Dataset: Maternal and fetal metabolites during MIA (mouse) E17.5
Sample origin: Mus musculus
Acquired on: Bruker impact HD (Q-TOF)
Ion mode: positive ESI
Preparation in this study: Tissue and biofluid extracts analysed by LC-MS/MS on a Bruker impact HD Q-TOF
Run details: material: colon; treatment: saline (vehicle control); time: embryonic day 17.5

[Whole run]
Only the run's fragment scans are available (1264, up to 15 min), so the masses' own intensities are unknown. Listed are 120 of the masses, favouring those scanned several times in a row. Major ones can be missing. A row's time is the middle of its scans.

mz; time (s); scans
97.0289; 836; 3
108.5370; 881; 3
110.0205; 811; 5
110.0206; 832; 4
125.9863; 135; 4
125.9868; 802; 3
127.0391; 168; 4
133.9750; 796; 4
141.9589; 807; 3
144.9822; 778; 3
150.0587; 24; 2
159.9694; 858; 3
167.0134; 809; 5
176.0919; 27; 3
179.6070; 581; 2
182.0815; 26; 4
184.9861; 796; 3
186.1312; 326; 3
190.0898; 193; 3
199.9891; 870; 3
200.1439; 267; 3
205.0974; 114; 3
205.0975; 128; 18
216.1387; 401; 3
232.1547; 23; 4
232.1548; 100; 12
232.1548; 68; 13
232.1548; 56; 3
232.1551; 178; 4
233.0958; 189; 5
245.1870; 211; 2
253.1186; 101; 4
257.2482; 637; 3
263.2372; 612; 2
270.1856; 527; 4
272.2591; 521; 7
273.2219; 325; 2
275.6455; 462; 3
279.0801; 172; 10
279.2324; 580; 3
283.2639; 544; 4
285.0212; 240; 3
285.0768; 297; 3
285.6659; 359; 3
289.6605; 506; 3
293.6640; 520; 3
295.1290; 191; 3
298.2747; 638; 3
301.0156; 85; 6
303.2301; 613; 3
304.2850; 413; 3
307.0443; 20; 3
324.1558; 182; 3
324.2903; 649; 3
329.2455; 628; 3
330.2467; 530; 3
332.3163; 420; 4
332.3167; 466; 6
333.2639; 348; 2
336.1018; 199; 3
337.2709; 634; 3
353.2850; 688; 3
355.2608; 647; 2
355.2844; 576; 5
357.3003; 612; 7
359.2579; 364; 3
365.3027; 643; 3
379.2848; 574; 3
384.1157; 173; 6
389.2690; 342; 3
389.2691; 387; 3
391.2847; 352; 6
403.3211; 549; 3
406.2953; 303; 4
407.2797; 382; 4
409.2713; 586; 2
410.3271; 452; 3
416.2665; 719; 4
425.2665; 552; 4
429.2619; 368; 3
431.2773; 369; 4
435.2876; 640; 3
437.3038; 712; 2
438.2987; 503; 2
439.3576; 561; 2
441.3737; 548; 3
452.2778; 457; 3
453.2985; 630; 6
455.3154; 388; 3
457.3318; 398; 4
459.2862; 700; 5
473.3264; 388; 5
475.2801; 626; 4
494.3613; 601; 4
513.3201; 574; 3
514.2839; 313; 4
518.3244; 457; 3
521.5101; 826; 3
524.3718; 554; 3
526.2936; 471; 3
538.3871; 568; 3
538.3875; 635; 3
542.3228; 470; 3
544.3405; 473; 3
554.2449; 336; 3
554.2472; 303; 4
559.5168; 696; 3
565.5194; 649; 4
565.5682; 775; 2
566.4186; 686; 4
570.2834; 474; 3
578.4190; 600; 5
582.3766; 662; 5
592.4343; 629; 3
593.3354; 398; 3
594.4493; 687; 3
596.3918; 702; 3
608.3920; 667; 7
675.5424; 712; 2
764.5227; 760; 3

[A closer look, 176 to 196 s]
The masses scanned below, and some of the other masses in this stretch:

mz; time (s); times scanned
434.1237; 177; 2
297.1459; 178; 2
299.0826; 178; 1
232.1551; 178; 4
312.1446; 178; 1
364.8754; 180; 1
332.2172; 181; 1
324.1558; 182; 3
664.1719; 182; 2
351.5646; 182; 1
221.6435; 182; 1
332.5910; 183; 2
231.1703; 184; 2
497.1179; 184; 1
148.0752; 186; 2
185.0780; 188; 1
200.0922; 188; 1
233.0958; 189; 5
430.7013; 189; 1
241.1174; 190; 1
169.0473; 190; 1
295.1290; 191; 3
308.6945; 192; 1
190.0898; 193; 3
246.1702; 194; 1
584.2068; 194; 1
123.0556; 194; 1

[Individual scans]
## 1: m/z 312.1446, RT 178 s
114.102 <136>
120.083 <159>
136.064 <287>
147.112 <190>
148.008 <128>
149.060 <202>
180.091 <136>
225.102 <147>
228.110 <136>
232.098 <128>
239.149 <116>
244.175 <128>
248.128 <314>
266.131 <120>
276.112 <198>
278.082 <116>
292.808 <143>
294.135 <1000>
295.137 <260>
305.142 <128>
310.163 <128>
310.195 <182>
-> Ion formula probably C15H22NO6+. Much of the strong signal is not assigned to this ion.

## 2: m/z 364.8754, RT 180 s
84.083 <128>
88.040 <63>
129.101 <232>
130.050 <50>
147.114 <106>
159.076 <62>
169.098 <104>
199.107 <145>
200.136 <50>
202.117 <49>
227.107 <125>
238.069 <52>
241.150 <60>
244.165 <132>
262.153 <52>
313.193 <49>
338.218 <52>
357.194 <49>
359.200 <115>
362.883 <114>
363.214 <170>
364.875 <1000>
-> Low-mass fragments fit 130.050 C5H8NO3+, 88.040 C3H6NO2+. No confident formula. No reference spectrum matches.

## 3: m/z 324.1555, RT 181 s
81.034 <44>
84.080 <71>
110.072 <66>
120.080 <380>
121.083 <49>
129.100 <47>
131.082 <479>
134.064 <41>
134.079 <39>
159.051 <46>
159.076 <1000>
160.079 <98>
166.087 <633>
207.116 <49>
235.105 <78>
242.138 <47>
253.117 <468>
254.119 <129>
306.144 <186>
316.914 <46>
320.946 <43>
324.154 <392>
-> Ion formula probably C15H22N3O5+. The call may need more than this one scan. Confidence 0.60.
Candidates for C15H21N3O5 [M+H]+, with the chance of each: Ala-Ala-Tyr, CC(N)C(=O)NC(C)C(=O)NC(Cc1ccc(O)cc1)C(=O)O (0.33); other (0.67)
Peak formulas, by exact mass: 81.034: C5H5O+; 84.080: C5H10N+; 110.072: C5H8N3+; 120.080: C8H10N+; 131.082: C5H11N2O2+; 159.076: C6H11N2O3+; 166.087: C9H12NO2+; 242.138: C12H20NO4+ loss of C3H2N2O; 324.154: C15H22N3O5+ (precursor)

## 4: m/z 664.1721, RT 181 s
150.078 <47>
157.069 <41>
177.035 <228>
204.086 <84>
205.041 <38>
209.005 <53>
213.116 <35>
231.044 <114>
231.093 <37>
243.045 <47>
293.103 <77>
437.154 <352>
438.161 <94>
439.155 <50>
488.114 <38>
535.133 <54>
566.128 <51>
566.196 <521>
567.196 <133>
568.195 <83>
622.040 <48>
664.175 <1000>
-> Precursor loses H3PO4 to 566.196. Low-mass fragments fit 150.078 C6H8N5+. No confident formula. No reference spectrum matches.

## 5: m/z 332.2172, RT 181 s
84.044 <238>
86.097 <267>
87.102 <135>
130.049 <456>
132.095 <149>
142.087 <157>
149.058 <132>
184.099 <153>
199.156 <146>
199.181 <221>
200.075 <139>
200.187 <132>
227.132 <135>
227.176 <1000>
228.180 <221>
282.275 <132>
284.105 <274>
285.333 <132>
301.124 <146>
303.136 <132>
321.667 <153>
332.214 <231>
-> Low-mass fragments fit 142.087 C7H12NO2+, 86.097 C5H12N+. Possible markers: 86.097 (leucine or isoleucine immonium). No confident formula. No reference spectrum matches.

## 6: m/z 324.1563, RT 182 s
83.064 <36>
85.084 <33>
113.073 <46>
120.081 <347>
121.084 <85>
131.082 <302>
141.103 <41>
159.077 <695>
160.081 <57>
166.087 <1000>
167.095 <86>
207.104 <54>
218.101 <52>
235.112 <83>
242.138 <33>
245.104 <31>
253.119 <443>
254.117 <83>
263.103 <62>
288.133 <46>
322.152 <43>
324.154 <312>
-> Likely Ala-Ser-Phe, CC(N)C(=O)NC(CO)C(=O)NC(Cc1ccccc1)C(=O)O or a close isomer (C15H21N3O5, [M+H]+). Confidence 0.72.
Peak formulas, by exact mass: 120.081: C8H10N+; 131.082: C5H11N2O2+; 141.103: C7H13N2O+; 159.077: C6H11N2O3+; 166.087: C9H12NO2+; 253.119: C12H17N2O4+ loss of C3H5NO; 263.103: C13H15N2O4+ loss of C2H7NO

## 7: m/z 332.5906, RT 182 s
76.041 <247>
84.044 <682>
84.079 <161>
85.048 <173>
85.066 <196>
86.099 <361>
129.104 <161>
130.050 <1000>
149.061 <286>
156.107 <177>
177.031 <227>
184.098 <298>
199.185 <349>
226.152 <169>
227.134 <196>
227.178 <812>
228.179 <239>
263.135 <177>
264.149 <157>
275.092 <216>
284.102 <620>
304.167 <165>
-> Low-mass fragments fit 130.050 C5H8NO3+. No confident formula. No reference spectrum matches.

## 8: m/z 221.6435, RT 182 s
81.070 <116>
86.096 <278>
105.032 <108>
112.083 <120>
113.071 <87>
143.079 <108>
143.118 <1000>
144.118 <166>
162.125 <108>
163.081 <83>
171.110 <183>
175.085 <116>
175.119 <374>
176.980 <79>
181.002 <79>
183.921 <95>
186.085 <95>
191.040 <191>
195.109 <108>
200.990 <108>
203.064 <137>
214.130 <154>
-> No confident formula. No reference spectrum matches.

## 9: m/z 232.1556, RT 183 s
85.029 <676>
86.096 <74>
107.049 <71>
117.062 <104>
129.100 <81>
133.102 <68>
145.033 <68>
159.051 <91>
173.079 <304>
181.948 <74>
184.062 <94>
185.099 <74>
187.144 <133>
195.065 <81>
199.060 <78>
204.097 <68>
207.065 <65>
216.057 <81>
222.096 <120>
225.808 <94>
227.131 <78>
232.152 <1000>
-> Low-mass fragments fit 86.096 C5H12N+, 85.029 C4H5O2+. No confident formula. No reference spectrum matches.

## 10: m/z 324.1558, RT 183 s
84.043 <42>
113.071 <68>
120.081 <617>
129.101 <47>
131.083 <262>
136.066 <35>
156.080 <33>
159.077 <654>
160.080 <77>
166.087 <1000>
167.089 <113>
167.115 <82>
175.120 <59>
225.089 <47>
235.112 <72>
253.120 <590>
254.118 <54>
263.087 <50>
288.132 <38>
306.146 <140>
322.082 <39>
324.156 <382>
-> Likely Ala-Ser-Phe, CC(N)C(=O)NC(CO)C(=O)NC(Cc1ccccc1)C(=O)O or a close isomer (C15H21N3O5, [M+H]+). Confidence 0.73.
Peak formulas, by exact mass: 113.071: C5H9N2O+; 120.081: C8H10N+; 131.083: C5H11N2O2+; 159.077: C6H11N2O3+; 166.087: C9H12NO2+; 225.089: C10H13N2O4+ loss of C5H9NO; 253.120: C12H17N2O4+ loss of C3H5NO; 306.146: C15H20N3O4+ loss of H2O; 324.156: C15H22N3O5+ (precursor)

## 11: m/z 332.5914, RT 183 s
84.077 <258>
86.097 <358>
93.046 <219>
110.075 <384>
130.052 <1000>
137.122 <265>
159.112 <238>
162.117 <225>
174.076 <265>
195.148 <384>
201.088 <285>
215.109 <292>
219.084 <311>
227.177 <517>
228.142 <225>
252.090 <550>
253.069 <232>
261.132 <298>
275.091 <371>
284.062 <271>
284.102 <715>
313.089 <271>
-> Low-mass fragments fit 86.097 C5H12N+. Possible markers: 86.097 (leucine or isoleucine immonium). No confident formula. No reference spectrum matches.

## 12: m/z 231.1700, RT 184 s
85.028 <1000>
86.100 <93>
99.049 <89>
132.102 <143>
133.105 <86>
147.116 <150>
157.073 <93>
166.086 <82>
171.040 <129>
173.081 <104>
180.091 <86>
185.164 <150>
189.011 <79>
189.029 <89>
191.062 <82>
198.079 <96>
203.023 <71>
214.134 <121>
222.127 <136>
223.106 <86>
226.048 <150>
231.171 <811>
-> C11H23N2O3+; most likely C11H22N2O3 as [M+H]+. No structure assigned. This scan alone may not settle the call. Confidence 0.73.
Peak formulas, by exact mass: 85.028: C4H5O2+; 132.102: C6H14NO2+ loss of C5H9NO; 231.171: C11H23N2O3+ (precursor)

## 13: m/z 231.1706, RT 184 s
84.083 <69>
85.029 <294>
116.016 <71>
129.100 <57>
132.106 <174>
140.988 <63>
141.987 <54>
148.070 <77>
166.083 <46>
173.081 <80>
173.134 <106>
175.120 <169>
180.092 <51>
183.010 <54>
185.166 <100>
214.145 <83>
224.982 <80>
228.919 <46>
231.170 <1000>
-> C11H23N2O3+; most likely C11H22N2O3 as [M+H]+. No structure assigned.

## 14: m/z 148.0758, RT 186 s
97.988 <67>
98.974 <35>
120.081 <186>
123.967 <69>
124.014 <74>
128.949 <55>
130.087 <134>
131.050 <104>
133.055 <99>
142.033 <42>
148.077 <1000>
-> C9H10NO+; most likely C9H9NO as [M+H]+. No structure assigned.

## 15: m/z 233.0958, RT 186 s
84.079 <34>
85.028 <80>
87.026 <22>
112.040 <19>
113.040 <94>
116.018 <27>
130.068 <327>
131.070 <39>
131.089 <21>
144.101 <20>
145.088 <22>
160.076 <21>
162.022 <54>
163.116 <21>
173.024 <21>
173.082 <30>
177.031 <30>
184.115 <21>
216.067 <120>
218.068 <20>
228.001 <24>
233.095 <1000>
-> Ion formula probably C9H17N2O3S+. Confidence 0.88.
Peak formulas, by exact mass: 85.028: C4H5O2+; 87.026: C4H7S+; 112.040: C5H6NO2+; 113.040: C9H5+; 130.068: C6H12NS+; 131.089: C7H15S+; 162.022: C5H8NO3S+ loss of C4H9N; 233.095: C9H17N2O3S+ (precursor)

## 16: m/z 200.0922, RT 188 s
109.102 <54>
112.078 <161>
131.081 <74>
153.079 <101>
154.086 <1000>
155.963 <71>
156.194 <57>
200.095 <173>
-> Ion formula probably C9H14NO4+. Confidence 0.90.
Peak formulas, by exact mass: 109.102: C8H13+ loss of CHNO4; 153.079: C8H11NO2+•; 154.086: C8H12NO2+ loss of CH2O2

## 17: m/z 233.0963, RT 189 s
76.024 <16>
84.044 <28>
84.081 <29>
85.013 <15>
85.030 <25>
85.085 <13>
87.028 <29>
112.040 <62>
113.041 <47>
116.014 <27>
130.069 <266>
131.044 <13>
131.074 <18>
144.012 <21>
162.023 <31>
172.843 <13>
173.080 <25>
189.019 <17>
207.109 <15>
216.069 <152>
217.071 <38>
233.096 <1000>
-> C9H17N2O3S+; most likely C9H16N2O3S as [M+H]+. No structure assigned. Confidence 0.89. Likely class: Carboxylic acids and derivatives.
Candidates for C9H16N2O3S [M+H]+, with the chance of each: C=CCCSCC(N)C(=O)NCC(=O)O (in silico) (0.06); CC1(C)CSCC(C(=O)NCC(=O)O)N1 (in silico) (0.04); other (0.90)
Peak formulas, by exact mass: 84.044: C4H6NO+; 84.081: C5H10N+; 112.040: C5H6NO2+; 113.041: C6H9S+; 130.069: C6H12NS+; 131.044: C4H7N2O3+; 144.012: C5H6NO2S+ loss of C4H11NO; 162.023: C5H8NO3S+ loss of C4H9N; 216.069: C9H14NO3S+ loss of NH3; 233.096: C9H17N2O3S+ (precursor)

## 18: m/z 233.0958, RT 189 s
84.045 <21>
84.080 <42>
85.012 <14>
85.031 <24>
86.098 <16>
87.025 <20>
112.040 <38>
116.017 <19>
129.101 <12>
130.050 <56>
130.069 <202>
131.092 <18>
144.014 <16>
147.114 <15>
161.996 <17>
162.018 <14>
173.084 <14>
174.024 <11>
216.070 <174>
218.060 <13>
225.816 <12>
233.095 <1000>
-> C9H17N2O3S+; most likely C9H16N2O3S as [M+H]+. No structure assigned. Confidence 0.90. Likely class: Carboxylic acids and derivatives.
Candidates for C9H16N2O3S [M+H]+, with the chance of each: C=CCCSCC(N)C(=O)NCC(=O)O (in silico) (0.06); CC1(C)CSCC(C(=O)NCC(=O)O)N1 (in silico) (0.04); other (0.90)
Peak formulas, by exact mass: 84.045: C4H6NO+; 84.080: C5H10N+; 85.012: C4H5S+; 112.040: C5H6NO2+; 116.017: C4H6NOS+; 130.050: C5H8NO3+; 130.069: C6H12NS+; 147.114: C6H15N2O2+ loss of C3H2OS; 216.070: C9H14NO3S+ loss of NH3; 233.095: C9H17N2O3S+ (precursor)

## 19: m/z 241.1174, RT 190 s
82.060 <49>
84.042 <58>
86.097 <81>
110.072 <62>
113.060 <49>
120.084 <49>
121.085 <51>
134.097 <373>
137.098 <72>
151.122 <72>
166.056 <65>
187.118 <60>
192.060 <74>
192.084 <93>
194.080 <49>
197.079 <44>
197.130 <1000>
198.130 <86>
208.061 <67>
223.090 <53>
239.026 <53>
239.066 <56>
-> Low-mass fragments fit 134.097 C9H12N+, 110.072 C5H8N3+, 86.097 C5H12N+. No confident formula. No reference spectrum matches.

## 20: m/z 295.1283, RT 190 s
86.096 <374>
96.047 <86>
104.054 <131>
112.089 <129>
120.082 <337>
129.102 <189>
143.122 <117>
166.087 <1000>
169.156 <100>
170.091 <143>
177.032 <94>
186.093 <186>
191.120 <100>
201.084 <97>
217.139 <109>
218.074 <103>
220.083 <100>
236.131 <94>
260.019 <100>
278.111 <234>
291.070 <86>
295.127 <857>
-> Precursor loses C5H7NO3 to 166.087. Low-mass fragments fit 166.087 C9H12NO2+, 129.102 C6H13N2O+. No confident formula. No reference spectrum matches.

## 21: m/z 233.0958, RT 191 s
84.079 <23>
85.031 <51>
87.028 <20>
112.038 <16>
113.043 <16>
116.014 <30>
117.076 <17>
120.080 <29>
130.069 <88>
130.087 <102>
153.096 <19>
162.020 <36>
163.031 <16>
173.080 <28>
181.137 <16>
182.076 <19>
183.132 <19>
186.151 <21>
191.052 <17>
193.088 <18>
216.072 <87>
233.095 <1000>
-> The ion is C9H17N2O3S+.

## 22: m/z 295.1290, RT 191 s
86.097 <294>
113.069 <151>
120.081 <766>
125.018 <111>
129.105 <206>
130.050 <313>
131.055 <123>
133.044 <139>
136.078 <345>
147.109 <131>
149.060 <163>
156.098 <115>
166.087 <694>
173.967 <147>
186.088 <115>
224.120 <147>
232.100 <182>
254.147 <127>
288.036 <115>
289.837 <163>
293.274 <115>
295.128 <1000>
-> [M+H]+ of C14H18N2O5; best candidate, uncertain: Glutamylphenylalanine, NC(CCC(=O)NC(Cc1ccccc1)C(=O)O)C(=O)O.

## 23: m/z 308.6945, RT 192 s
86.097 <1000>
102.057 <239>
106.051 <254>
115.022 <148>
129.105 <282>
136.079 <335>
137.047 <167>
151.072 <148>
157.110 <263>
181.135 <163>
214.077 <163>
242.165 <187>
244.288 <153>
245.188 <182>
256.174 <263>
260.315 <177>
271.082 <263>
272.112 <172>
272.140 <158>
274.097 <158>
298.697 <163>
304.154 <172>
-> Low-mass fragments fit 86.097 C5H12N+. Possible markers: 86.097 (leucine or isoleucine immonium). No confident formula. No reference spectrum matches.

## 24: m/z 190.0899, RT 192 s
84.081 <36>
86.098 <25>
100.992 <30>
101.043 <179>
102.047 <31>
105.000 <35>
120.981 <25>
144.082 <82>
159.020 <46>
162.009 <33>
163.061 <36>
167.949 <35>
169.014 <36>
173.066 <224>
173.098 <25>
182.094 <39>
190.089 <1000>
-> The ion is C8H16NO2S+. This scan alone may not settle the call.

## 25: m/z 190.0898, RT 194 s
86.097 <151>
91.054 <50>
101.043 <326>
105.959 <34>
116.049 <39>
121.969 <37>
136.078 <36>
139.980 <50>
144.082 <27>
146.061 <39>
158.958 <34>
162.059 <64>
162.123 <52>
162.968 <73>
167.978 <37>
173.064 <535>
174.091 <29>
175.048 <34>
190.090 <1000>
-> C8H16NO2S+; most likely C8H15NO2S as [M+H]+. No structure assigned. This scan alone may not settle the call. Confidence 0.74.
Peak formulas, by exact mass: 86.097: C5H12N+; 91.054: C7H7+; 101.043: C5H9S+ loss of C3H7NO2; 162.059: C6H12NO2S+ loss of C2H4; 173.064: C8H13O2S+ loss of NH3; 190.090: C8H16NO2S+ (precursor)

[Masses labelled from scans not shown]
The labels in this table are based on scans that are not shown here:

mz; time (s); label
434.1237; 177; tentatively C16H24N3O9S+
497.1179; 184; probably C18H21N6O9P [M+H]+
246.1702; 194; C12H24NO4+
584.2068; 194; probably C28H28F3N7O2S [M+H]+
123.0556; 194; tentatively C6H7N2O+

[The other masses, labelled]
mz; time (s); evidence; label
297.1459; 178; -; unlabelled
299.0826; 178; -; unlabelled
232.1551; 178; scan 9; unlabelled
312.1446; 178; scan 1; tentatively C15H22NO6+ (the spectrum may be mixed)
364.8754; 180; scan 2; unlabelled
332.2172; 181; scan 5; unlabelled
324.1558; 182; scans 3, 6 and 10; likely Ala-Ser-Phe or an isomer, C15H21N3O5 [M+H]+
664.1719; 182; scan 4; unlabelled
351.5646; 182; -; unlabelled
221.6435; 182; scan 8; unlabelled
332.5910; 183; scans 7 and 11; unlabelled
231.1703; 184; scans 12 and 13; probably C11H22N2O3 [M+H]+
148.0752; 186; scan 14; probably C9H9NO [M+H]+
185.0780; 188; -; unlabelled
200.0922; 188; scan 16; tentatively C9H14NO4+
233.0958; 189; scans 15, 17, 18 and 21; probably C9H16N2O3S [M+H]+
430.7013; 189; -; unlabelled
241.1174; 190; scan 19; unlabelled
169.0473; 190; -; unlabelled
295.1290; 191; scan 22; tentatively Glutamylphenylalanine, C14H18N2O5 [M+H]+
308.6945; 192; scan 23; unlabelled
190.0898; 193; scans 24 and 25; probably C8H15NO2S [M+H]+